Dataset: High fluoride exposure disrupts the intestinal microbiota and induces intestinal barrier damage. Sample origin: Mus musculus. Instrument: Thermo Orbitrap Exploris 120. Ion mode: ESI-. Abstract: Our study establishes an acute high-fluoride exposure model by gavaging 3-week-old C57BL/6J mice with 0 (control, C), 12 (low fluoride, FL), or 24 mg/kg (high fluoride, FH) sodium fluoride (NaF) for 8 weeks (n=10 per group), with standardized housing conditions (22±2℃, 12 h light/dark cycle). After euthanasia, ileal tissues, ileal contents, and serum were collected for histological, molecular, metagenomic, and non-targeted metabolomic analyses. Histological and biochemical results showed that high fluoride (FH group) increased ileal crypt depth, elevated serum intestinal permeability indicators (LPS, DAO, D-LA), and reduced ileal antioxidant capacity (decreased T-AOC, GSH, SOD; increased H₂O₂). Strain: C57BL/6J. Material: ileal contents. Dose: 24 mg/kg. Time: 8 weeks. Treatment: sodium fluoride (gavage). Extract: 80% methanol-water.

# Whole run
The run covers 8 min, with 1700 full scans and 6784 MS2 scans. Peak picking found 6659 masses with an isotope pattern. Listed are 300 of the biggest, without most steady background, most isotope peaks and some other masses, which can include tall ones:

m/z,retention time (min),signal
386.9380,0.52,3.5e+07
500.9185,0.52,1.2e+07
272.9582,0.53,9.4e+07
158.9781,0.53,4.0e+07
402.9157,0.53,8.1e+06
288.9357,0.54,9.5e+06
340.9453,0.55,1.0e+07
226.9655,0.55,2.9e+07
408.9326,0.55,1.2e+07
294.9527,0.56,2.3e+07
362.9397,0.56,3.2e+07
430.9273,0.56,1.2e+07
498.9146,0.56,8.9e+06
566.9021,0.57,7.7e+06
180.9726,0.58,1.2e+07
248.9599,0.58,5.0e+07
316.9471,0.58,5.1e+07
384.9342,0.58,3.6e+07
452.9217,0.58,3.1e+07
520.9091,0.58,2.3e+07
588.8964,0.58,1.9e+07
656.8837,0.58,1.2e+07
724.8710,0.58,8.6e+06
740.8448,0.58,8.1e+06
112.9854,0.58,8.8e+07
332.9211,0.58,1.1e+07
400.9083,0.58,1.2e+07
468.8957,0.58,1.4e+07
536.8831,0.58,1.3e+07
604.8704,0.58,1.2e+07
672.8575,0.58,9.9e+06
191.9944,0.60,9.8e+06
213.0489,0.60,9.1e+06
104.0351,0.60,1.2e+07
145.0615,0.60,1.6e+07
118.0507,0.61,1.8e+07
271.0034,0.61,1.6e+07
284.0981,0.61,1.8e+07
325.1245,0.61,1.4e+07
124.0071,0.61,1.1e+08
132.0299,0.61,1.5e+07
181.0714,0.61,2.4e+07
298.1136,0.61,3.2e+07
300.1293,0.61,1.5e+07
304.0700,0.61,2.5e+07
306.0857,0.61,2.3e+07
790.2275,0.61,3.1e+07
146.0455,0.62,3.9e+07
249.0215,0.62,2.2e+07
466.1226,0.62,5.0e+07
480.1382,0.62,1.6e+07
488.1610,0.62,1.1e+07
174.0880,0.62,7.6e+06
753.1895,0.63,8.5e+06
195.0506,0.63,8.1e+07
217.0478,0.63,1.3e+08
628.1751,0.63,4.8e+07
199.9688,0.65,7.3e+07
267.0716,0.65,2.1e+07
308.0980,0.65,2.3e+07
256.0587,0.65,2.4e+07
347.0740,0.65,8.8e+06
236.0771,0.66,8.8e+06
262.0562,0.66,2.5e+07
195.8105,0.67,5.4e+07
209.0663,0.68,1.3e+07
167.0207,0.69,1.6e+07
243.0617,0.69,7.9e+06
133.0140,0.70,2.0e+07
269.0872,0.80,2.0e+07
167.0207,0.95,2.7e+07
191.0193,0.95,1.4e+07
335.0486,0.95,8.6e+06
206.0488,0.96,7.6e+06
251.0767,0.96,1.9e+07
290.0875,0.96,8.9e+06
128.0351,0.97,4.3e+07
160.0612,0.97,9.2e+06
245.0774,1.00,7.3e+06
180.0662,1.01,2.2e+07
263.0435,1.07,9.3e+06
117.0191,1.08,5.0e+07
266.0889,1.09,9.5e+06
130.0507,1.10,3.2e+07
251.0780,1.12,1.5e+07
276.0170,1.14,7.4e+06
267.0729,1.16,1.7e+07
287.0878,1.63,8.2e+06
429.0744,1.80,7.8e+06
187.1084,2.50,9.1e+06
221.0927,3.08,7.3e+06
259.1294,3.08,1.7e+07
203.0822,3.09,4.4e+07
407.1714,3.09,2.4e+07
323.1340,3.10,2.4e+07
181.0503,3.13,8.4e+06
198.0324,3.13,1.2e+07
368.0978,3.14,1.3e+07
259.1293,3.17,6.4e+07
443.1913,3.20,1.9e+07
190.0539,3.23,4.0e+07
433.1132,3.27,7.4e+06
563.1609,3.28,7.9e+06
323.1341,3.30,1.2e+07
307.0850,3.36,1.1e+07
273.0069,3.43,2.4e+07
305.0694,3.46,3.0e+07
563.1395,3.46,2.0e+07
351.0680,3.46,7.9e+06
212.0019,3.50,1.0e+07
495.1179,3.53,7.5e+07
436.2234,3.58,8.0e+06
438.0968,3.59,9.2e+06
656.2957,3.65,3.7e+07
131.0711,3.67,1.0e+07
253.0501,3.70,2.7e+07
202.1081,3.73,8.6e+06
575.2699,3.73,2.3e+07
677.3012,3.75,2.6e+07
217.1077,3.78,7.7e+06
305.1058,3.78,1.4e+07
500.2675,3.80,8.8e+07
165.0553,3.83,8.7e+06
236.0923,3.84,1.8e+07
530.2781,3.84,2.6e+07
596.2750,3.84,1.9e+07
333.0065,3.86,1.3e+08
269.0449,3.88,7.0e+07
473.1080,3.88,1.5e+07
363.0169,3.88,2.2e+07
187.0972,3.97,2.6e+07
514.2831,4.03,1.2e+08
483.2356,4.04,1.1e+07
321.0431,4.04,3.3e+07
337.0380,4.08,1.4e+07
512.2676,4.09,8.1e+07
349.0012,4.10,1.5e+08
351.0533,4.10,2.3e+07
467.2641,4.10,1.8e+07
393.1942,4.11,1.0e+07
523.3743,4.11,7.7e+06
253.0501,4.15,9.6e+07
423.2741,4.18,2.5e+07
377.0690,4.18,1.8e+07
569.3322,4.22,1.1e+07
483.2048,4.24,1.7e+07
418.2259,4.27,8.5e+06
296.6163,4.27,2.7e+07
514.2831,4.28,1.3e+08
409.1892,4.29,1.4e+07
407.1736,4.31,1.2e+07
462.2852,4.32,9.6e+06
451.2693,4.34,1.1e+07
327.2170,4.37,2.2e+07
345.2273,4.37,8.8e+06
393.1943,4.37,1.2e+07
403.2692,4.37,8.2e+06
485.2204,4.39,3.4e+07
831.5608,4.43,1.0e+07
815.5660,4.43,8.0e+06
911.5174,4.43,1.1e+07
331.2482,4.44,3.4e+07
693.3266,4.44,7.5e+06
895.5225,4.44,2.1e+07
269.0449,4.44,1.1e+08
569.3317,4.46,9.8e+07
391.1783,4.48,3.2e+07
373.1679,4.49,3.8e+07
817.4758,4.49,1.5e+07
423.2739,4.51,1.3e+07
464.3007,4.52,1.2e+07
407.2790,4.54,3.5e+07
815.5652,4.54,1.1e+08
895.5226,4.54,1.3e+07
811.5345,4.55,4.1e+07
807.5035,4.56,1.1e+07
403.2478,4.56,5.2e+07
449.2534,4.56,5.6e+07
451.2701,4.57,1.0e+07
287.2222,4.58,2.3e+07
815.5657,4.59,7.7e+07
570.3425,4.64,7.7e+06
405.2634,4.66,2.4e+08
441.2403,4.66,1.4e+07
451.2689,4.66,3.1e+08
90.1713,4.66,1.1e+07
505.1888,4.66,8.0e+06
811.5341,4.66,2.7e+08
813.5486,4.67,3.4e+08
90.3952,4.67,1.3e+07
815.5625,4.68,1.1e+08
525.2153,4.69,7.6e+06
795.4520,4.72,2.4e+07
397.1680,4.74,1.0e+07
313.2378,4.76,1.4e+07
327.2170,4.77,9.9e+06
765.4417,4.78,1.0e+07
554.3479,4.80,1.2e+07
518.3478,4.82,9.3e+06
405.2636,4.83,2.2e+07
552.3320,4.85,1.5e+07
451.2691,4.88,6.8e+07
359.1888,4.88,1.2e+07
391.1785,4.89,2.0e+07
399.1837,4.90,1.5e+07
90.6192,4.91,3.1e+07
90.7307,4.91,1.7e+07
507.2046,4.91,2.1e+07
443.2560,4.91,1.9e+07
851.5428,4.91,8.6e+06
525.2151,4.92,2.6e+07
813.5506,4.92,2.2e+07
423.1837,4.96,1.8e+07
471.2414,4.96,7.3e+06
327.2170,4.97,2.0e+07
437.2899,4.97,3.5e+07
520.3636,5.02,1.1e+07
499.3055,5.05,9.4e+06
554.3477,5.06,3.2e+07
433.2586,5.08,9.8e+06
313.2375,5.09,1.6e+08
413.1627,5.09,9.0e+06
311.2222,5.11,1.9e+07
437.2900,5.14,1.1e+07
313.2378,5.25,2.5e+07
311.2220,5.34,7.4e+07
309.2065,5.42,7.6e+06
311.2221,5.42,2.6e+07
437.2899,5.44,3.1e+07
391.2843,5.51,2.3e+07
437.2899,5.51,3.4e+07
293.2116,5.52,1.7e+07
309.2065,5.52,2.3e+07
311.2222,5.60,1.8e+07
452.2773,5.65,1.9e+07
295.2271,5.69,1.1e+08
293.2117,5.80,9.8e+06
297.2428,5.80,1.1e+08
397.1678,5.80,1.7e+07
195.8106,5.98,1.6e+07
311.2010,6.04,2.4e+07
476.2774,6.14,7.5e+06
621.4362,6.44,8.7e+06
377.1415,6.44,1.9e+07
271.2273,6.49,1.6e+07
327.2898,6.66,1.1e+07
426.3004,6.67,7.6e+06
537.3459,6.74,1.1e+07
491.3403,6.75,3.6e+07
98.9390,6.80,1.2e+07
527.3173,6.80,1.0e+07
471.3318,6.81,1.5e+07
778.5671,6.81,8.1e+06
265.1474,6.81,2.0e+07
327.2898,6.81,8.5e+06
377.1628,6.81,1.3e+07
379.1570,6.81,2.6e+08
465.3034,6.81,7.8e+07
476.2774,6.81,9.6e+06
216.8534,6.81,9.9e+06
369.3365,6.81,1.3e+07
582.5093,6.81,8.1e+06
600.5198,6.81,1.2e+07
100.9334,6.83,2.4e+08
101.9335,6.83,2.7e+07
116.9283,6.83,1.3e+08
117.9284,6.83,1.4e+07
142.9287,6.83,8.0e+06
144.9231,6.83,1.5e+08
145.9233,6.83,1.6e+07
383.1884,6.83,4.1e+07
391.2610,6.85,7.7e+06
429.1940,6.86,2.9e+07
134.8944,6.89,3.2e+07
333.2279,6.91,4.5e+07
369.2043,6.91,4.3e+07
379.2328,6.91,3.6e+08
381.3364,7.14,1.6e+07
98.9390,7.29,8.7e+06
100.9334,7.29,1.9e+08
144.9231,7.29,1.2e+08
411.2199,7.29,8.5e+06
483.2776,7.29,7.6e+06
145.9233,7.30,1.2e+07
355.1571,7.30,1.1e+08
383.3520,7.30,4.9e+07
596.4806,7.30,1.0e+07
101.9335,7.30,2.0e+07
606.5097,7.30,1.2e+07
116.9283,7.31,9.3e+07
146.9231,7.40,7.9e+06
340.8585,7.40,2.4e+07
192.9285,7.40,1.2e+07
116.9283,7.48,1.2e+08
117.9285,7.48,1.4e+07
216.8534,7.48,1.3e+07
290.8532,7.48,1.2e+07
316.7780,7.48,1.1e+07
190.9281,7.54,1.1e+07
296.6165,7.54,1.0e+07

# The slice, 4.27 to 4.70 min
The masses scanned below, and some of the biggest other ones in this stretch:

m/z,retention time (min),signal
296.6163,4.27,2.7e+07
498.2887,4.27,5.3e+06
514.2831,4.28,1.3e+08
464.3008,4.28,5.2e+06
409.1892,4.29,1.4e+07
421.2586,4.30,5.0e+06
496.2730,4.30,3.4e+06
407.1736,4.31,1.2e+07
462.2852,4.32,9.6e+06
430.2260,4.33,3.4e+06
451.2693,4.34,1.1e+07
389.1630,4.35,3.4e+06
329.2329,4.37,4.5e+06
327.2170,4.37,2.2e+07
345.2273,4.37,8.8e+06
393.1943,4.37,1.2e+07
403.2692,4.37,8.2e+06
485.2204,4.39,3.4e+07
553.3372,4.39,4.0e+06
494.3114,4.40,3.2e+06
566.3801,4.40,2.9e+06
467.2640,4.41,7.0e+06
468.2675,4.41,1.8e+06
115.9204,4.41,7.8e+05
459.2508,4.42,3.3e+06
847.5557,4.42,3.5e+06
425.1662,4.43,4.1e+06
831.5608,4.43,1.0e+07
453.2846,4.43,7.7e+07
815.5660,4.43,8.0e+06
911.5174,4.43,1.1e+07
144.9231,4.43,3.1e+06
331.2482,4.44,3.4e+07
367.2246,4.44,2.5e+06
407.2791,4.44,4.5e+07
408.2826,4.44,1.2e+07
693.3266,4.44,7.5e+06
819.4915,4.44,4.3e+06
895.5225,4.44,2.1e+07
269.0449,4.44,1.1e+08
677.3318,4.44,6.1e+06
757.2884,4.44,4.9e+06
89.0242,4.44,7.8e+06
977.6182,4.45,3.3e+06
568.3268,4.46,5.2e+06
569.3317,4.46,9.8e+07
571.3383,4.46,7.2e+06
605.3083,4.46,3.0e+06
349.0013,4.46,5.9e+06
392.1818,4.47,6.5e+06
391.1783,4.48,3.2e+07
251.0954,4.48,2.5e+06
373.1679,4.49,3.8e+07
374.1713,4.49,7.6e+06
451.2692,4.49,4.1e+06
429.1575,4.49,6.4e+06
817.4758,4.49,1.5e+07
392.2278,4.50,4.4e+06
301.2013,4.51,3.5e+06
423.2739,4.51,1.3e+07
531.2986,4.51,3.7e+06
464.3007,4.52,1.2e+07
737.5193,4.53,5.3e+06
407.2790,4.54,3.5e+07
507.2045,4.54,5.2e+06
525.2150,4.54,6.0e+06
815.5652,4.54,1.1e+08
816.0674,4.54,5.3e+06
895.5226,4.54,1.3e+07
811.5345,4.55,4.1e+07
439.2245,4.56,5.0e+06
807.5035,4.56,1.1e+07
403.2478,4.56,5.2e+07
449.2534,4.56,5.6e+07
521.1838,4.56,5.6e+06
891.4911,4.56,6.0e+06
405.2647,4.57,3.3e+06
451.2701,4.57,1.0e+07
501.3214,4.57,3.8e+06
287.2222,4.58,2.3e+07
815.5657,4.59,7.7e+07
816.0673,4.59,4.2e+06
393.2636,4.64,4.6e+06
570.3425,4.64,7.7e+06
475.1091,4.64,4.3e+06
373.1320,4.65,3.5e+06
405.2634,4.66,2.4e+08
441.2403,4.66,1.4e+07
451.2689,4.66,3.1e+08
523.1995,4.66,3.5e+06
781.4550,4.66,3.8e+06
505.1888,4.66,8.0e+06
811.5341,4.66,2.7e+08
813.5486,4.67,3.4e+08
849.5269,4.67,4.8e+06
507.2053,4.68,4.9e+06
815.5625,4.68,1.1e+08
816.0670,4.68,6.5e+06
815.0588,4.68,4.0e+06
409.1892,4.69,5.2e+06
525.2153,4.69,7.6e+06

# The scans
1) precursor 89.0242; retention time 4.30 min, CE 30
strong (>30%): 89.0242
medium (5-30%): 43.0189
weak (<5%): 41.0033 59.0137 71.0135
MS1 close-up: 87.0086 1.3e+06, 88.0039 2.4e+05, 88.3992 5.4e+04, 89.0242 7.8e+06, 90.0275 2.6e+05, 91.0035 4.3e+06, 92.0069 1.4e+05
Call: Composition C3H5O3-; not identified further. Possibly formed in the source. (p = 1.00).
Peaks: 89.0242 C3H5O3- precursor | 71.0135 C3H3O2- loss of H2O | 59.0137 C2H3O2- loss of CH2O | 43.0189 C2H3O- loss of CH2O2 | 41.0033 C2HO- loss of CH4O2

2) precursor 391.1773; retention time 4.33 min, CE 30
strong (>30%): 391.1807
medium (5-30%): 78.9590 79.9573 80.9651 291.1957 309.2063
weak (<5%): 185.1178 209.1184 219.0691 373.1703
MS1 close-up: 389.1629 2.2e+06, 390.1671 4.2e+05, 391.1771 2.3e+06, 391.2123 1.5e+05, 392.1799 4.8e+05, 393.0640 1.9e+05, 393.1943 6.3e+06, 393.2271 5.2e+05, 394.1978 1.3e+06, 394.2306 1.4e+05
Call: Composition C18H31O7S-; not identified further. (p = 0.93).
Peaks: 391.1807 C18H31O7S- precursor | 309.2063 C18H29O4- loss of H2O3S | 291.1957 C18H27O3- | 219.0691 C9H15O4S- | 209.1184 C12H17O3- | 185.1178 C10H17O3- | 80.9651 HO3S-

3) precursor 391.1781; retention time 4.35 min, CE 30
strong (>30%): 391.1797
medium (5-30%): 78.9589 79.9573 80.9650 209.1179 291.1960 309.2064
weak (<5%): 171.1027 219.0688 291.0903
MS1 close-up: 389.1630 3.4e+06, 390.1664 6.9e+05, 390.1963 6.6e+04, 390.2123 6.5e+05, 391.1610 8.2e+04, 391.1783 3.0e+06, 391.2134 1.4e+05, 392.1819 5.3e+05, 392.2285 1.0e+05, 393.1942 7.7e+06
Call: Composition C18H31O7S-; not identified further. (p = 0.93).
Peaks: 391.1797 C18H31O7S- precursor | 309.2064 C18H29O4- loss of H2O3S | 291.1960 C18H27O3- | 291.0903 C12H19O6S- | 219.0688 C9H15O4S- | 209.1179 C12H17O3- | 171.1027 C9H15O3- | 80.9650 HO3S-

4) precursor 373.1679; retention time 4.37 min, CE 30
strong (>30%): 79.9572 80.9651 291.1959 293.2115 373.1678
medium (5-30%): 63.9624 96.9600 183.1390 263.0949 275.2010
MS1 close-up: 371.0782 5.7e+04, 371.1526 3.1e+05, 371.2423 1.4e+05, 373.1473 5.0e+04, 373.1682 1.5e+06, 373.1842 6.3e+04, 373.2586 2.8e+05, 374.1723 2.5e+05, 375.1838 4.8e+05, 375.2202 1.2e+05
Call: Composition C18H29O6S-; not identified further. This scan alone may not settle the call. (p = 0.98).
Peaks: 373.1678 C18H29O6S- precursor | 293.2115 C18H29O3- loss of SO3 | 291.1959 C18H27O3- loss of H2O3S | 275.2010 C18H27O2- loss of H2O4S | 263.0949 C11H19O5S- | 183.1390 C11H19O2- | 96.9600 HO4S- | 80.9651 HO3S-

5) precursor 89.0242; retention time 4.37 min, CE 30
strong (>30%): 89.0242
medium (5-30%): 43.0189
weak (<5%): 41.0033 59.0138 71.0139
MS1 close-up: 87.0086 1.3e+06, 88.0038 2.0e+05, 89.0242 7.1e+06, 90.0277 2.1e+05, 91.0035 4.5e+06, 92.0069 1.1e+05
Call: Composition C3H5O3-; not identified further. Possibly formed in the source. (p = 1.00).
Peaks: 89.0242 C3H5O3- precursor | 71.0139 C3H3O2- loss of H2O | 59.0138 C2H3O2- loss of CH2O | 43.0189 C2H3O- loss of CH2O2 | 41.0033 C2HO- loss of CH4O2

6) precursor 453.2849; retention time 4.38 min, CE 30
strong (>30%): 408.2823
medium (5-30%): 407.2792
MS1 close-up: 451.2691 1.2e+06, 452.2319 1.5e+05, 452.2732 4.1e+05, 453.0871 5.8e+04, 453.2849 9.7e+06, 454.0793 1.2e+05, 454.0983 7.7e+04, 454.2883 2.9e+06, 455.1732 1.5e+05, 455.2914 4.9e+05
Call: Composition C25H41O7-; not identified further. Much of the strong signal is not assigned to this ion.

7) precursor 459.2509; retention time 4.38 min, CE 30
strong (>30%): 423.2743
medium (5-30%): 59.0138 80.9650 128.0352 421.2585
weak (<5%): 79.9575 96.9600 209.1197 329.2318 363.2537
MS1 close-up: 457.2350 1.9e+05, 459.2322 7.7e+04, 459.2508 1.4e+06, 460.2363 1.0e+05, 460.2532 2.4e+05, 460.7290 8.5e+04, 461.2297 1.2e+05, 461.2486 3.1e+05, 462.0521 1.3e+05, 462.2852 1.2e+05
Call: Ion C24H40ClO6-, likely [M+Cl]- of C24H40O6; structure open. (p = 0.90). Likely class: Steroids and steroid derivatives.
Peaks: 423.2743 C24H39O6- loss of HCl | 363.2537 C22H35O4- loss of C2H5ClO2 | 329.2318 C18H33O5- | 59.0138 C2H3O2-

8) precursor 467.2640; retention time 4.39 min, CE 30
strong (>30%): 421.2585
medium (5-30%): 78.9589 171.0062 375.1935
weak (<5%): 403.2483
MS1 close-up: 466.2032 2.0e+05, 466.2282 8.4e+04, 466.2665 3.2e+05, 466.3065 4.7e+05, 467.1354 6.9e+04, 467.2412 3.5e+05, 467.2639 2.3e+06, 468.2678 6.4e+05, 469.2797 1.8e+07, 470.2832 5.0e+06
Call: Composition C25H39O8-; not identified further. This ion alone may not settle the call. (p = 0.94).
Peaks: 421.2585 C24H37O6- loss of CH2O2 | 403.2483 C24H35O5- loss of CH2O2 + H2O

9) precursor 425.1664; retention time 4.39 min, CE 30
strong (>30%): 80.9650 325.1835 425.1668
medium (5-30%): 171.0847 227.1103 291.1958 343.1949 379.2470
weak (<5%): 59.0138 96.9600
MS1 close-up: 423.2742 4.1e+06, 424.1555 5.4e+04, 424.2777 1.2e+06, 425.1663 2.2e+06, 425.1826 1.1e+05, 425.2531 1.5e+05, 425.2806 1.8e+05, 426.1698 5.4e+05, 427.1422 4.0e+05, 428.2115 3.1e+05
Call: Fragments with one fitting formula: 59.0138 C2H3O2-. Tentative formulas, best first: C18H33O7S2- 0.12.

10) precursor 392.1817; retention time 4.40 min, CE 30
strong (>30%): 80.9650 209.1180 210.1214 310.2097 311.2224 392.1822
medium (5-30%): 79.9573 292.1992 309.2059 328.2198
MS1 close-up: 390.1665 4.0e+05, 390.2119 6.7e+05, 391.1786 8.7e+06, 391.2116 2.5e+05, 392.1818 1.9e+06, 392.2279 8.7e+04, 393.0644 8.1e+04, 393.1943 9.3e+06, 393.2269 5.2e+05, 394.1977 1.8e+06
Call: Ion C18H31O7S-, likely [M-H]- of C18H32O7S; structure open. The selected precursor is its M+1 isotope peak. (p = 0.83)

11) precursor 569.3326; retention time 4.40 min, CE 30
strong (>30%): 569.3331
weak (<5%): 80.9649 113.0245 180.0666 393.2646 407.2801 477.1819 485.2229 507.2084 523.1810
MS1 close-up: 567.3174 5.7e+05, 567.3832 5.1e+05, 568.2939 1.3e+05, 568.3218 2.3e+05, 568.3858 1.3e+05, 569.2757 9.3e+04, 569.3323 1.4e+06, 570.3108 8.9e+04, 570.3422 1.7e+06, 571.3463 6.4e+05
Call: Best ion formula, uncertain: C30H49O10-. This scan alone may not settle the call.

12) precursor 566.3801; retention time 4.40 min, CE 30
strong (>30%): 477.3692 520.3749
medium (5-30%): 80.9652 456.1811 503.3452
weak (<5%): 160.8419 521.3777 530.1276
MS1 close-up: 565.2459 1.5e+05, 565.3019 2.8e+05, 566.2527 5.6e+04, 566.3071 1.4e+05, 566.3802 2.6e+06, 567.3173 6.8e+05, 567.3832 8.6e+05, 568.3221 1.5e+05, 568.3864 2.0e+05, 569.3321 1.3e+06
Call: Best ion formula, uncertain: C30H52N3O7-. (p = 0.78). Likely class: Steroids and steroid derivatives.
Peaks: 520.3749 C29H50N3O5- loss of CH2O2 | 477.3692 C28H49N2O4- loss of C2H3NO3

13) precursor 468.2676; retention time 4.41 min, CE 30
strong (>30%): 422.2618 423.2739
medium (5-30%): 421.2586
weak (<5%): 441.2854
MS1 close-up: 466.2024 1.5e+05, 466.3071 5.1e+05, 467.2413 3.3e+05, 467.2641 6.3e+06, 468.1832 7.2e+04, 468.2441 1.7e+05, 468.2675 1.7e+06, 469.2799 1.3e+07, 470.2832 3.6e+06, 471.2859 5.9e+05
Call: Composition C25H39O8-; not identified further. The selected precursor is its M+1 isotope peak. (p = 0.92)

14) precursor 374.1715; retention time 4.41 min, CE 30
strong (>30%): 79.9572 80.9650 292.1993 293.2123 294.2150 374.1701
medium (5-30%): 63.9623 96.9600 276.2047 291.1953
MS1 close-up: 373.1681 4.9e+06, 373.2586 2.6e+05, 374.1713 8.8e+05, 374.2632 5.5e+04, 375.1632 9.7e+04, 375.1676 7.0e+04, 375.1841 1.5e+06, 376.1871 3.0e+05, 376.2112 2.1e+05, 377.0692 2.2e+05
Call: Best ion formula, uncertain: C18H29O6S-. The selected precursor is its M+1 isotope peak. (p = 0.86)

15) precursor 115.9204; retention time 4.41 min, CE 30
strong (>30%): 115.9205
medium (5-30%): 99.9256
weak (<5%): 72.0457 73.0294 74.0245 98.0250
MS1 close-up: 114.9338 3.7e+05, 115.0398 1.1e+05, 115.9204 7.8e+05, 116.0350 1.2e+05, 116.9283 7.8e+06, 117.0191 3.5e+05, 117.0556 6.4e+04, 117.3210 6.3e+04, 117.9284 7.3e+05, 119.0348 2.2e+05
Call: Unknown.

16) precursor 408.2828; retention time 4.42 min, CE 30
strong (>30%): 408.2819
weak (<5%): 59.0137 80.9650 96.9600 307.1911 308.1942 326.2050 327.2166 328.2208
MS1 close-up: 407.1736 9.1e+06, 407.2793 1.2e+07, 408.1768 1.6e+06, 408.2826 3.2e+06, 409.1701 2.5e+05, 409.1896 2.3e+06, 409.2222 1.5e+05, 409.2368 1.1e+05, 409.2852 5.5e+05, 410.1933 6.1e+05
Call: Composition C24H39O5-; not identified further. The selected precursor is its M+1 isotope peak.

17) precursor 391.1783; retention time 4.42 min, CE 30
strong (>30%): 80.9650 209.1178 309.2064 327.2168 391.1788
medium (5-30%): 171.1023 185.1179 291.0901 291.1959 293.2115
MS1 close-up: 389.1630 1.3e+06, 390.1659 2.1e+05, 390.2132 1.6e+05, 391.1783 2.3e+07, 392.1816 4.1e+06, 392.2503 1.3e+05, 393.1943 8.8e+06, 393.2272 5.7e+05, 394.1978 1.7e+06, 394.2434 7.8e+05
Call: Ion C18H31O7S-, likely [M-H]- of C18H32O7S; structure open. (p = 0.92).
Peaks: 391.1788 C18H31O7S- precursor | 327.2168 C18H31O5- loss of O2S | 309.2064 C18H29O4- loss of H2O3S | 293.2115 C18H29O3- loss of H2O4S | 291.1959 C18H27O3- | 291.0901 C12H19O6S- | 209.1178 C12H17O3- | 185.1179 C10H17O3- | 171.1023 C9H15O3- | 80.9650 HO3S-

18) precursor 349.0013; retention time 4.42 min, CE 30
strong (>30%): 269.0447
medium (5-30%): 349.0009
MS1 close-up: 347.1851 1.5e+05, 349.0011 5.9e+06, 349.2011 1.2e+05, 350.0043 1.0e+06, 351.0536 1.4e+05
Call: Ion C15H9O8S-, likely [M-H]- of C15H10O8S; structure open. (p = 0.96).
Peaks: 349.0009 C15H9O8S- precursor | 269.0447 C15H9O5- loss of SO3

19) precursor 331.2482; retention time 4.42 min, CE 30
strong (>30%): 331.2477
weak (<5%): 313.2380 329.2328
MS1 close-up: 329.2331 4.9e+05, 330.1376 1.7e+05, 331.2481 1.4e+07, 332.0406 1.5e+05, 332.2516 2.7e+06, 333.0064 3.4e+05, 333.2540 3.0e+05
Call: Ion C18H35O5-, likely [M-H]- of C18H36O5; structure open. (p = 1.00). Likely class: Fatty Acyls.
Possible structures for C18H36O5 [M-H]- (probability): Isophloionolic acid, O=C(O)CCCCCCCC(O)C(O)CCCCCCCCO 0.14 | O=C(O)CCCCCCCCC(O)C(O)CCCCCCCO (in silico) 0.03 | none of these 0.83
Peaks: 331.2477 C18H35O5- precursor | 313.2380 C18H33O4- loss of H2O

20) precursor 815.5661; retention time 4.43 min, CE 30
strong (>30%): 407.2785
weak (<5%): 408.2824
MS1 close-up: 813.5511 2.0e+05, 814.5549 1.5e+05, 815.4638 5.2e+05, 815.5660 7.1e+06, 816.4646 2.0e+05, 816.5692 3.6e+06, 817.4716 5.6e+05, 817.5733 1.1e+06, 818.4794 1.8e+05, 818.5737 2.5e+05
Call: Comes out with scan 6, and together they fit one molecule, C24H40O5, as [M+HCOO]- there and [2M-H]- here. That would make the ion C48H79O10-.
Peaks: 407.2785 C24H39O5-

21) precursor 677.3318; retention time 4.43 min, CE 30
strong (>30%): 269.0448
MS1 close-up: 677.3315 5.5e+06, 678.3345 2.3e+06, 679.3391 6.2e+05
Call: Best ion formula, uncertain: C39H49O10-. (p = 0.81).
Peaks: 269.0448 C15H9O5-

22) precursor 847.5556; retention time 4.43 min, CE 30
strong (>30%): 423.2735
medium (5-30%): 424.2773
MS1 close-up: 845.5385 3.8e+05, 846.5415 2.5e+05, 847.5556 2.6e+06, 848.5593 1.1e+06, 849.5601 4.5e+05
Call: Appears at about the same time as scan 7, and together they fit one molecule, C24H40O6, as [M+Cl]- there and [2M-H]- here. So this ion is probably C48H79O12-.
Peaks: 423.2735 C24H39O6-

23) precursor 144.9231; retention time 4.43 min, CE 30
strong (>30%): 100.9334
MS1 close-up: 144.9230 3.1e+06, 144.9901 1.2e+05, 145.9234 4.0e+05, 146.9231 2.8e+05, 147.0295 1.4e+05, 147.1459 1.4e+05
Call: Likely inorganic or metal-containing ion. This scan alone may not settle the call. (p = 0.78)

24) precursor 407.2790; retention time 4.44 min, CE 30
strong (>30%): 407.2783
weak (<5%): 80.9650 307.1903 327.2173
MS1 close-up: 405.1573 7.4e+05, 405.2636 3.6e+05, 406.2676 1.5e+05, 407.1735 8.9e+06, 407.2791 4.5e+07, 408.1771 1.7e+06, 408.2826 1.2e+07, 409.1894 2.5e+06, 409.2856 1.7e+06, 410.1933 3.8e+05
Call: Elutes with scan 6, and the two masses fit one molecule, C24H40O5, as [M+HCOO]- there and [M-H]- here. So this ion is probably C24H39O5-.
Peaks: 407.2783 C24H39O5- precursor | 327.2173 C18H31O5- loss of C6H8 | 307.1903 C18H27O4-

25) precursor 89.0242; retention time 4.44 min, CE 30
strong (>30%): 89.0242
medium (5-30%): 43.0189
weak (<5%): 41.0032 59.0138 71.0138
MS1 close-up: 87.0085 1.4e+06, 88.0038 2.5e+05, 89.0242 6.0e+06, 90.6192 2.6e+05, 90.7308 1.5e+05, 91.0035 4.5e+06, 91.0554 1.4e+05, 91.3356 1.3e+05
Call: Composition C3H5O3-; not identified further. Possibly formed in the source. (p = 1.00).
Peaks: 89.0242 C3H5O3- precursor | 71.0138 C3H3O2- loss of H2O | 59.0138 C2H3O2- loss of CH2O | 43.0189 C2H3O- loss of CH2O2 | 41.0032 C2HO- loss of CH4O2

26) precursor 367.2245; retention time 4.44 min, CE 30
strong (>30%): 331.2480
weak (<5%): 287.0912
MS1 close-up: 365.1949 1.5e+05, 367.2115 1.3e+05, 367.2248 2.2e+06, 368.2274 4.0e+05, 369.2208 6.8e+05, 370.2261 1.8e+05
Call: Comes out with scan 19, and together they fit one molecule, C18H36O5, as [M-H]- there and [M+Cl]- here. So this ion is probably C18H36ClO5-.
Peaks: 331.2480 C18H35O5- loss of HCl

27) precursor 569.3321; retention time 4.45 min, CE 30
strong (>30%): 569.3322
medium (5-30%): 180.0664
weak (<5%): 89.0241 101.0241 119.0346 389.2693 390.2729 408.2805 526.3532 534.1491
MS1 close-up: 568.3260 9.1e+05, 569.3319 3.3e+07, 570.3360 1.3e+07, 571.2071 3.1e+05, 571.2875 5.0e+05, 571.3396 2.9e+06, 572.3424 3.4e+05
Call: Ion C33H46NO7-, likely [M-H]- of C33H47NO7; structure open. (p = 0.85) Likely class: Steroids and steroid derivatives. The selected precursor is its M+1 isotope peak.

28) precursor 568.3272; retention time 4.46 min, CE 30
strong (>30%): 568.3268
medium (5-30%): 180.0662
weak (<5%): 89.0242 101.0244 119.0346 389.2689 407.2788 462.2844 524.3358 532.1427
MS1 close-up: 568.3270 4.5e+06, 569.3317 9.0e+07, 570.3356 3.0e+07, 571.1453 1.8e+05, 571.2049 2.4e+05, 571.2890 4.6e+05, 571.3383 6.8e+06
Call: Fragments with one fitting formula: 119.0346 C4H7O4-, 101.0244 C4H5O3-, 89.0242 C3H5O3-. Often a marker: 89.0242 (lactate); isomers are possible.

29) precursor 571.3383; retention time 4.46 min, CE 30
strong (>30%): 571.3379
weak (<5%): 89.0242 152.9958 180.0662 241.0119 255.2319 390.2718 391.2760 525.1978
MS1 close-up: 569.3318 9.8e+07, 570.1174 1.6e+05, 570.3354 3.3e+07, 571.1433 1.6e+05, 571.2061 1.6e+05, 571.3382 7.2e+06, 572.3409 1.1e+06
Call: Best ion formula, uncertain: C30H49O10-. The selected precursor is its M+2 isotope peak.

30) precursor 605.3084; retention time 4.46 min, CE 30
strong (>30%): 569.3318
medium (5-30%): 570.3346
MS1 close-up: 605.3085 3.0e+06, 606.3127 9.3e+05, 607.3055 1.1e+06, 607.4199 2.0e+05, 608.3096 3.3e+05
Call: Ion C30H50ClO10-, likely [M+Cl]- of C30H50O10; structure open. This ion alone may not settle the call. (p = 0.90).
Peaks: 569.3318 C30H49O10- loss of HCl

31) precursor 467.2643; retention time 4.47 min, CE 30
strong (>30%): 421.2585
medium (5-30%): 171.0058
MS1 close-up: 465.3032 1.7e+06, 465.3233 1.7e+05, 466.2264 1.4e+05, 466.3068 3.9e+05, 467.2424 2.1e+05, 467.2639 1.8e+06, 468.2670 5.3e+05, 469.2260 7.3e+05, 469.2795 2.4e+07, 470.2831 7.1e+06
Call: Composition C25H39O8-; not identified further. This ion alone may not settle the call. (p = 0.92).
Peaks: 421.2585 C24H37O6- loss of CH2O2

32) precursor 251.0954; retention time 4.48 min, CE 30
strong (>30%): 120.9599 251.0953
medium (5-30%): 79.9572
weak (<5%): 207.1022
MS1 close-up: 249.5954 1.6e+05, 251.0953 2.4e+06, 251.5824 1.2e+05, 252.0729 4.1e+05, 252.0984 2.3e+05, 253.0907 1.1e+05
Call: Ion C10H19O5S-, likely [M-H]- of C10H20O5S; structure open. (p = 0.99). Likely class: Organic sulfonic acids and derivatives.
Possible structures for C10H20O5S [M-H]- (probability): 2-octoxy-2-oxoethanesulfonic acid, CCCCCCCCOC(=O)CS(=O)(=O)O 0.47 | 2-(6-methylheptoxy)-2-oxoethanesulfonic acid, CC(C)CCCCCOC(=O)CS(=O)(=O)O 0.06 | CCCCC(CC)COC(=O)CS(=O)(=O)O (in silico) 0.05 | none of these 0.42
Peaks: 251.0953 C10H19O5S- precursor | 120.9599 C2HO4S-

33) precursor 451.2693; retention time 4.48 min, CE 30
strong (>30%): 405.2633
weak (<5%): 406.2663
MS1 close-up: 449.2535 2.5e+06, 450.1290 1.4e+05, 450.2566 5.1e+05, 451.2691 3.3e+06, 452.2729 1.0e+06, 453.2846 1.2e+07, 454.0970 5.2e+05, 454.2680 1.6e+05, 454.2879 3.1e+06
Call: Composition C25H39O7-; not identified further. (p = 1.00).
Peaks: 405.2633 C24H37O5- loss of CH2O2

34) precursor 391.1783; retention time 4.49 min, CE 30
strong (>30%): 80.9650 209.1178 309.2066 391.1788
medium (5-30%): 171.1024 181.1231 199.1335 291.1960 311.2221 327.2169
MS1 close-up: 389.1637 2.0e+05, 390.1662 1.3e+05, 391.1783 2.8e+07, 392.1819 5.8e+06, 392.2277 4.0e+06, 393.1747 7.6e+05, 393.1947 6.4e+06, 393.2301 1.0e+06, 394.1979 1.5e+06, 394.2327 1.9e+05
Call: Composition C18H31O7S-; not identified further. (p = 0.93).
Peaks: 391.1788 C18H31O7S- precursor | 327.2169 C18H31O5- loss of O2S | 311.2221 C18H31O4- loss of SO3 | 309.2066 C18H29O4- loss of H2O3S | 291.1960 C18H27O3- | 209.1178 C12H17O3- | 199.1335 C11H19O3- | 181.1231 C11H17O2- | 171.1024 C9H15O3- | 80.9650 HO3S-

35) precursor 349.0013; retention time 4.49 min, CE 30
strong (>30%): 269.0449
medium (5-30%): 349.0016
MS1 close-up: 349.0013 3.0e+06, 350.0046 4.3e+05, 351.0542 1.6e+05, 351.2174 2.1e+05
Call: Ion C15H9O8S-, likely [M-H]- of C15H10O8S; structure open. (p = 0.96).
Peaks: 349.0016 C15H9O8S- precursor | 269.0449 C15H9O5- loss of SO3

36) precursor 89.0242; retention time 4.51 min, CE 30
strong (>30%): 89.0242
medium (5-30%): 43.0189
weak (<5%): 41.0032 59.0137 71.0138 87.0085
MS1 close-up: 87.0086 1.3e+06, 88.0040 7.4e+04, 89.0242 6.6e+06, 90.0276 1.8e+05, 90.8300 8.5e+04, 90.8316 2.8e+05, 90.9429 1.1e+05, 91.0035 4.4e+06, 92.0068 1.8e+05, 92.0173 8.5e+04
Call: Composition C3H5O3-; not identified further. (p = 1.00).
Peaks: 89.0242 C3H5O3- precursor | 71.0138 C3H3O2- loss of H2O | 59.0137 C2H3O2- loss of CH2O | 43.0189 C2H3O- loss of CH2O2 | 41.0032 C2HO- loss of CH4O2

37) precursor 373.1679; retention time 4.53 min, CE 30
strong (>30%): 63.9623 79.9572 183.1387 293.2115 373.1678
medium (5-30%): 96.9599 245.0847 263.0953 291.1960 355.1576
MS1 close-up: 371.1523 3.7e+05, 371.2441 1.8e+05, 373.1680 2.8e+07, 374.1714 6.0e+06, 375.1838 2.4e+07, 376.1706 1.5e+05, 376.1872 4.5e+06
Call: Ion C18H29O6S-, likely [M-H]- of C18H30O6S; structure open. (p = 0.98).
Peaks: 373.1678 C18H29O6S- precursor | 355.1576 C18H27O5S- loss of H2O | 293.2115 C18H29O3- loss of SO3 | 291.1960 C18H27O3- loss of H2O3S | 263.0953 C11H19O5S- | 245.0847 C11H17O4S- | 183.1387 C11H19O2- | 96.9599 HO4S-

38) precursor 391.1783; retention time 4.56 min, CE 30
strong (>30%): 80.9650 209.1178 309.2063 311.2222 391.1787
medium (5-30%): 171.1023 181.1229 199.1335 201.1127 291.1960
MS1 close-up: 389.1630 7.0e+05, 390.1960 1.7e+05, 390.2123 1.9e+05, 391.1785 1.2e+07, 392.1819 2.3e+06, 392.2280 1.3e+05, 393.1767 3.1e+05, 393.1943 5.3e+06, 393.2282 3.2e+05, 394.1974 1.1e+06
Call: Ion C18H31O7S-, likely [M-H]- of C18H32O7S; structure open. (p = 0.92).
Peaks: 391.1787 C18H31O7S- precursor | 311.2222 C18H31O4- loss of SO3 | 309.2063 C18H29O4- loss of H2O3S | 291.1960 C18H27O3- | 209.1178 C12H17O3- | 201.1127 C10H17O4- | 199.1335 C11H19O3- | 181.1229 C11H17O2- | 171.1023 C9H15O3- | 80.9650 HO3S-

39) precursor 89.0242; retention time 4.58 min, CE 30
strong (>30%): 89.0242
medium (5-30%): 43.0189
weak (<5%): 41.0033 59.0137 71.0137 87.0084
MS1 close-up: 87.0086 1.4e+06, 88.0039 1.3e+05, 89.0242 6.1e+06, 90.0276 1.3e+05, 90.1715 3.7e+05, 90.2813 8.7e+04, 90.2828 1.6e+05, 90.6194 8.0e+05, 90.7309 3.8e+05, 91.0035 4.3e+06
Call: Composition C3H5O3-; not identified further. (p = 1.00).
Peaks: 89.0242 C3H5O3- precursor | 71.0137 C3H3O2- loss of H2O | 59.0137 C2H3O2- loss of CH2O | 43.0189 C2H3O- loss of CH2O2 | 41.0033 C2HO- loss of CH4O2

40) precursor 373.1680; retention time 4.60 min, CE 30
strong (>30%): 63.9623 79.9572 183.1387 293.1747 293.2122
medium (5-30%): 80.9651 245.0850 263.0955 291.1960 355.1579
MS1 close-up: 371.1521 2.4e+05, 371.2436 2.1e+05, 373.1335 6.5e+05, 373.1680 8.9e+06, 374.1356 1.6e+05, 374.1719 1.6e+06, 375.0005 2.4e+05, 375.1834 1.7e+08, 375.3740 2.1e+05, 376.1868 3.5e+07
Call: Mass differences fit H2O to 355.1579, SO3 to 293.2122. Tentative formulas, best first: C18H29O6S- 0.87. Top candidate: [M-H]- of C18H30O6S. Assuming C18H29O6S-: assigned product ions: 355.1579 C18H27O5S-, 293.2122 C18H29O3-, 293.1747 C17H25O4-, 291.1960 C18H27O3-, 263.0955 C11H19O5S-, 245.0850 C11H17O4S-, 183.1387 C11H19O2-, 80.9651 HO3S-.

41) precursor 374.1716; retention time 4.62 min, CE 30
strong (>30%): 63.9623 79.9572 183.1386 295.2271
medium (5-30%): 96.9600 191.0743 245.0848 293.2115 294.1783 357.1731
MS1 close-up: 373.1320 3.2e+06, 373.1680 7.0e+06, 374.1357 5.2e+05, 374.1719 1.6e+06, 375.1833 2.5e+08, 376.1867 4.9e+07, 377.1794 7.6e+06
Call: Ion C18H29O6S-, likely [M-H]- of C18H30O6S; structure open. The selected precursor is its M+1 isotope peak. (p = 0.92)

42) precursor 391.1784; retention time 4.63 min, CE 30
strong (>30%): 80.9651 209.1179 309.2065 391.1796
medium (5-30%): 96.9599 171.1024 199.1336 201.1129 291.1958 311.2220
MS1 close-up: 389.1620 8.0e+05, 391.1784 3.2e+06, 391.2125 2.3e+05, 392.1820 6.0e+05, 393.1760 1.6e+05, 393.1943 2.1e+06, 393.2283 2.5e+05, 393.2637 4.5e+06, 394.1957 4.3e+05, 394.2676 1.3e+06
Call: Ion C18H31O7S-, likely [M-H]- of C18H32O7S; structure open. (p = 0.92).
Peaks: 391.1796 C18H31O7S- precursor | 311.2220 C18H31O4- loss of SO3 | 309.2065 C18H29O4- loss of H2O3S | 291.1958 C18H27O3- | 209.1179 C12H17O3- | 201.1129 C10H17O4- | 199.1336 C11H19O3- | 171.1024 C9H15O3- | 96.9599 HO4S- | 80.9651 HO3S-

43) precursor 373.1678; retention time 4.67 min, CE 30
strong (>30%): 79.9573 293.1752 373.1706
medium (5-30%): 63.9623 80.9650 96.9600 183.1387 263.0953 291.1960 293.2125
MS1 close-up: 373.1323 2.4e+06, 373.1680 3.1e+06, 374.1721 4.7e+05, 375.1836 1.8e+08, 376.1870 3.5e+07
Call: Tentative formulas, best first: C18H29O6S- 0.82. Top candidate: [M-H]- of C18H30O6S. Assuming C18H29O6S-: fragments: 293.2125 C18H29O3-, 293.1752 C17H25O4-, 291.1960 C18H27O3-, 263.0953 C11H19O5S-, 183.1387 C11H19O2-, 96.9600 HO4S-, 80.9650 HO3S-.

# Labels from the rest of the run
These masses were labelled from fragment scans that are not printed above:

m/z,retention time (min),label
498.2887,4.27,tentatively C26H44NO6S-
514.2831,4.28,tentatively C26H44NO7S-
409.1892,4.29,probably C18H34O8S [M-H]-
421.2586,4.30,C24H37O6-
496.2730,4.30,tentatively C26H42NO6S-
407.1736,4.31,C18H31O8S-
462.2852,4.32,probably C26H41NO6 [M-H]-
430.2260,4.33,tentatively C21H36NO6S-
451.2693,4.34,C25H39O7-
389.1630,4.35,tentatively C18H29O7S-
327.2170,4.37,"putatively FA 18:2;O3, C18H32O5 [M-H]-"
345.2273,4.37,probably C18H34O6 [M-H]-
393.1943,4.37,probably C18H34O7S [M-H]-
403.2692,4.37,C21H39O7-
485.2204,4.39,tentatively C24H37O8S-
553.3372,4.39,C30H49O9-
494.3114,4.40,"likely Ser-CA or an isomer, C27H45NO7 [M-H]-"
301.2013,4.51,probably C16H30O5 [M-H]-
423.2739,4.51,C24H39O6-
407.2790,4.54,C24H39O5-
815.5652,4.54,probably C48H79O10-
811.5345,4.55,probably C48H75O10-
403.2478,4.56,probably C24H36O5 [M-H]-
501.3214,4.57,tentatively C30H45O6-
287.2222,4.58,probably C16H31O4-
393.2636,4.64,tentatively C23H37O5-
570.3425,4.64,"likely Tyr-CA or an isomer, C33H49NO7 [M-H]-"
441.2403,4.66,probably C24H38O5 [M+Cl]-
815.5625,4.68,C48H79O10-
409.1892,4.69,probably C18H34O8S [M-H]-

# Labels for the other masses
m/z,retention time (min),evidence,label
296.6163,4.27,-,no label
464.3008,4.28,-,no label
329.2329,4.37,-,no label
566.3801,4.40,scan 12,tentatively C30H52N3O7-
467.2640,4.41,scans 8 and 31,probably C25H39O8-
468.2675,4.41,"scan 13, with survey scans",probably an isotope peak of 467.2640
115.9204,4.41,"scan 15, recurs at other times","no label (perhaps background, or a peak's tail)"
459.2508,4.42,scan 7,probably C24H40O6 [M+Cl]-
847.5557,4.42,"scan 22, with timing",probably [2M-H]- of the molecule that gives 459.2508 (C24H40O6)
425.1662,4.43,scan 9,no label
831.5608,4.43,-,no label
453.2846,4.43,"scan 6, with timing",probably [M+HCOO]- of the molecule that gives 407.2791 (C24H40O5)
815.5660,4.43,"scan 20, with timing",probably [2M-H]- of the molecule that gives 407.2791 (C24H40O5)
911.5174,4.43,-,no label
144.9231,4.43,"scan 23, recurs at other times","probably an inorganic or metal-containing ion (perhaps background, or a peak's tail)"
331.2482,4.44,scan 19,probably C18H36O5 [M-H]-
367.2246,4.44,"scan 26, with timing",probably [M+Cl]- of the molecule that gives 331.2482 (C18H36O5)
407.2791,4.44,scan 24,probably C24H40O5 [M-H]-
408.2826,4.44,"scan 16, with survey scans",probably an isotope peak of 407.2791
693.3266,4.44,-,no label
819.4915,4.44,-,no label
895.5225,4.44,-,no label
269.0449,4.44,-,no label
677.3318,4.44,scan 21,tentatively C39H49O10-
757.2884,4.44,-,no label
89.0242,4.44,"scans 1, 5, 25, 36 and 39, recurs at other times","C3H5O3- (perhaps background, or a peak's tail)"
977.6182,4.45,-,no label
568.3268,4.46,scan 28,no label
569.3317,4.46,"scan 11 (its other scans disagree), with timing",probably [M-H]- of the molecule that gives 605.3083 (C30H50O10)
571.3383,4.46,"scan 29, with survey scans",probably an isotope peak of 569.3317
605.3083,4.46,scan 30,probably C30H50O10 [M+Cl]-
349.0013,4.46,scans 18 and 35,probably C15H10O8S [M-H]-
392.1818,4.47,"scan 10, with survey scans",probably an isotope peak of 391.1783
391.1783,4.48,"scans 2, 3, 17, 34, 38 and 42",probably C18H32O7S [M-H]-
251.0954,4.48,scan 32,probably C10H20O5S [M-H]-
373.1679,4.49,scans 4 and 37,probably C18H30O6S [M-H]-
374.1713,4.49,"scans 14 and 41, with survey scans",probably an isotope peak of 373.1679
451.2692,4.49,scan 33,C25H39O7-
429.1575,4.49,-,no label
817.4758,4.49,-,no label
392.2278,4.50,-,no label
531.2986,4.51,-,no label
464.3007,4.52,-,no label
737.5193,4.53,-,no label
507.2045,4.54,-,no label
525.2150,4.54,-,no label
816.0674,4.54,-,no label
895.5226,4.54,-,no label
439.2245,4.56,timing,probably [M+Cl]- of the molecule that gives 403.2478 (C24H36O5)
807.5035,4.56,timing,probably [2M-H]- of the molecule that gives 403.2478 (C24H36O5)
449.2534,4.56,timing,probably [M+HCOO]- of the molecule that gives 403.2478 (C24H36O5)
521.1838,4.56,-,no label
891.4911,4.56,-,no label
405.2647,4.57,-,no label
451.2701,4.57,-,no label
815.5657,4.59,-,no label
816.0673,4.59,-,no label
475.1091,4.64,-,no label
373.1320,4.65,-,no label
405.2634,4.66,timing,probably [M-H]- of the molecule that gives 441.2403 (C24H38O5)
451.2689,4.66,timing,probably [M+HCOO]- of the molecule that gives 441.2403 (C24H38O5)
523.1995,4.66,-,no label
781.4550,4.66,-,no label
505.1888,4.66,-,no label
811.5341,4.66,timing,probably [2M-H]- of the molecule that gives 441.2403 (C24H38O5)
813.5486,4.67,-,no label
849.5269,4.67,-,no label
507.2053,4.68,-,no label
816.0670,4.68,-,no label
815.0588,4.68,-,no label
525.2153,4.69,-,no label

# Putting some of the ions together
- At 4.42 min, 2 masses probably come from one molecule, C24H40O6: 459.2508 [M+Cl]- and 847.5557 [2M-H]-.
- At 4.44 min, 3 masses probably come from one molecule, C24H40O5: 407.2791 [M-H]-, 453.2846 [M+HCOO]- and 815.5660 [2M-H]-.
- At 4.44 min, 2 masses probably come from one molecule, C18H36O5: 331.2482 [M-H]- and 367.2246 [M+Cl]-.
- At 4.46 min, 2 masses probably come from one molecule, C30H50O10: 605.3083 [M+Cl]- and 569.3317 [M-H]-.
- At 4.56 min, 4 masses probably come from one molecule, C24H36O5: 403.2478 [M-H]-, 449.2534 [M+HCOO]-, 439.2245 [M+Cl]- and 807.5035 [2M-H]-.
- At 4.66 min, 4 masses probably come from one molecule, C24H38O5: 441.2403 [M+Cl]-, 405.2634 [M-H]-, 451.2689 [M+HCOO]- and 811.5341 [2M-H]-.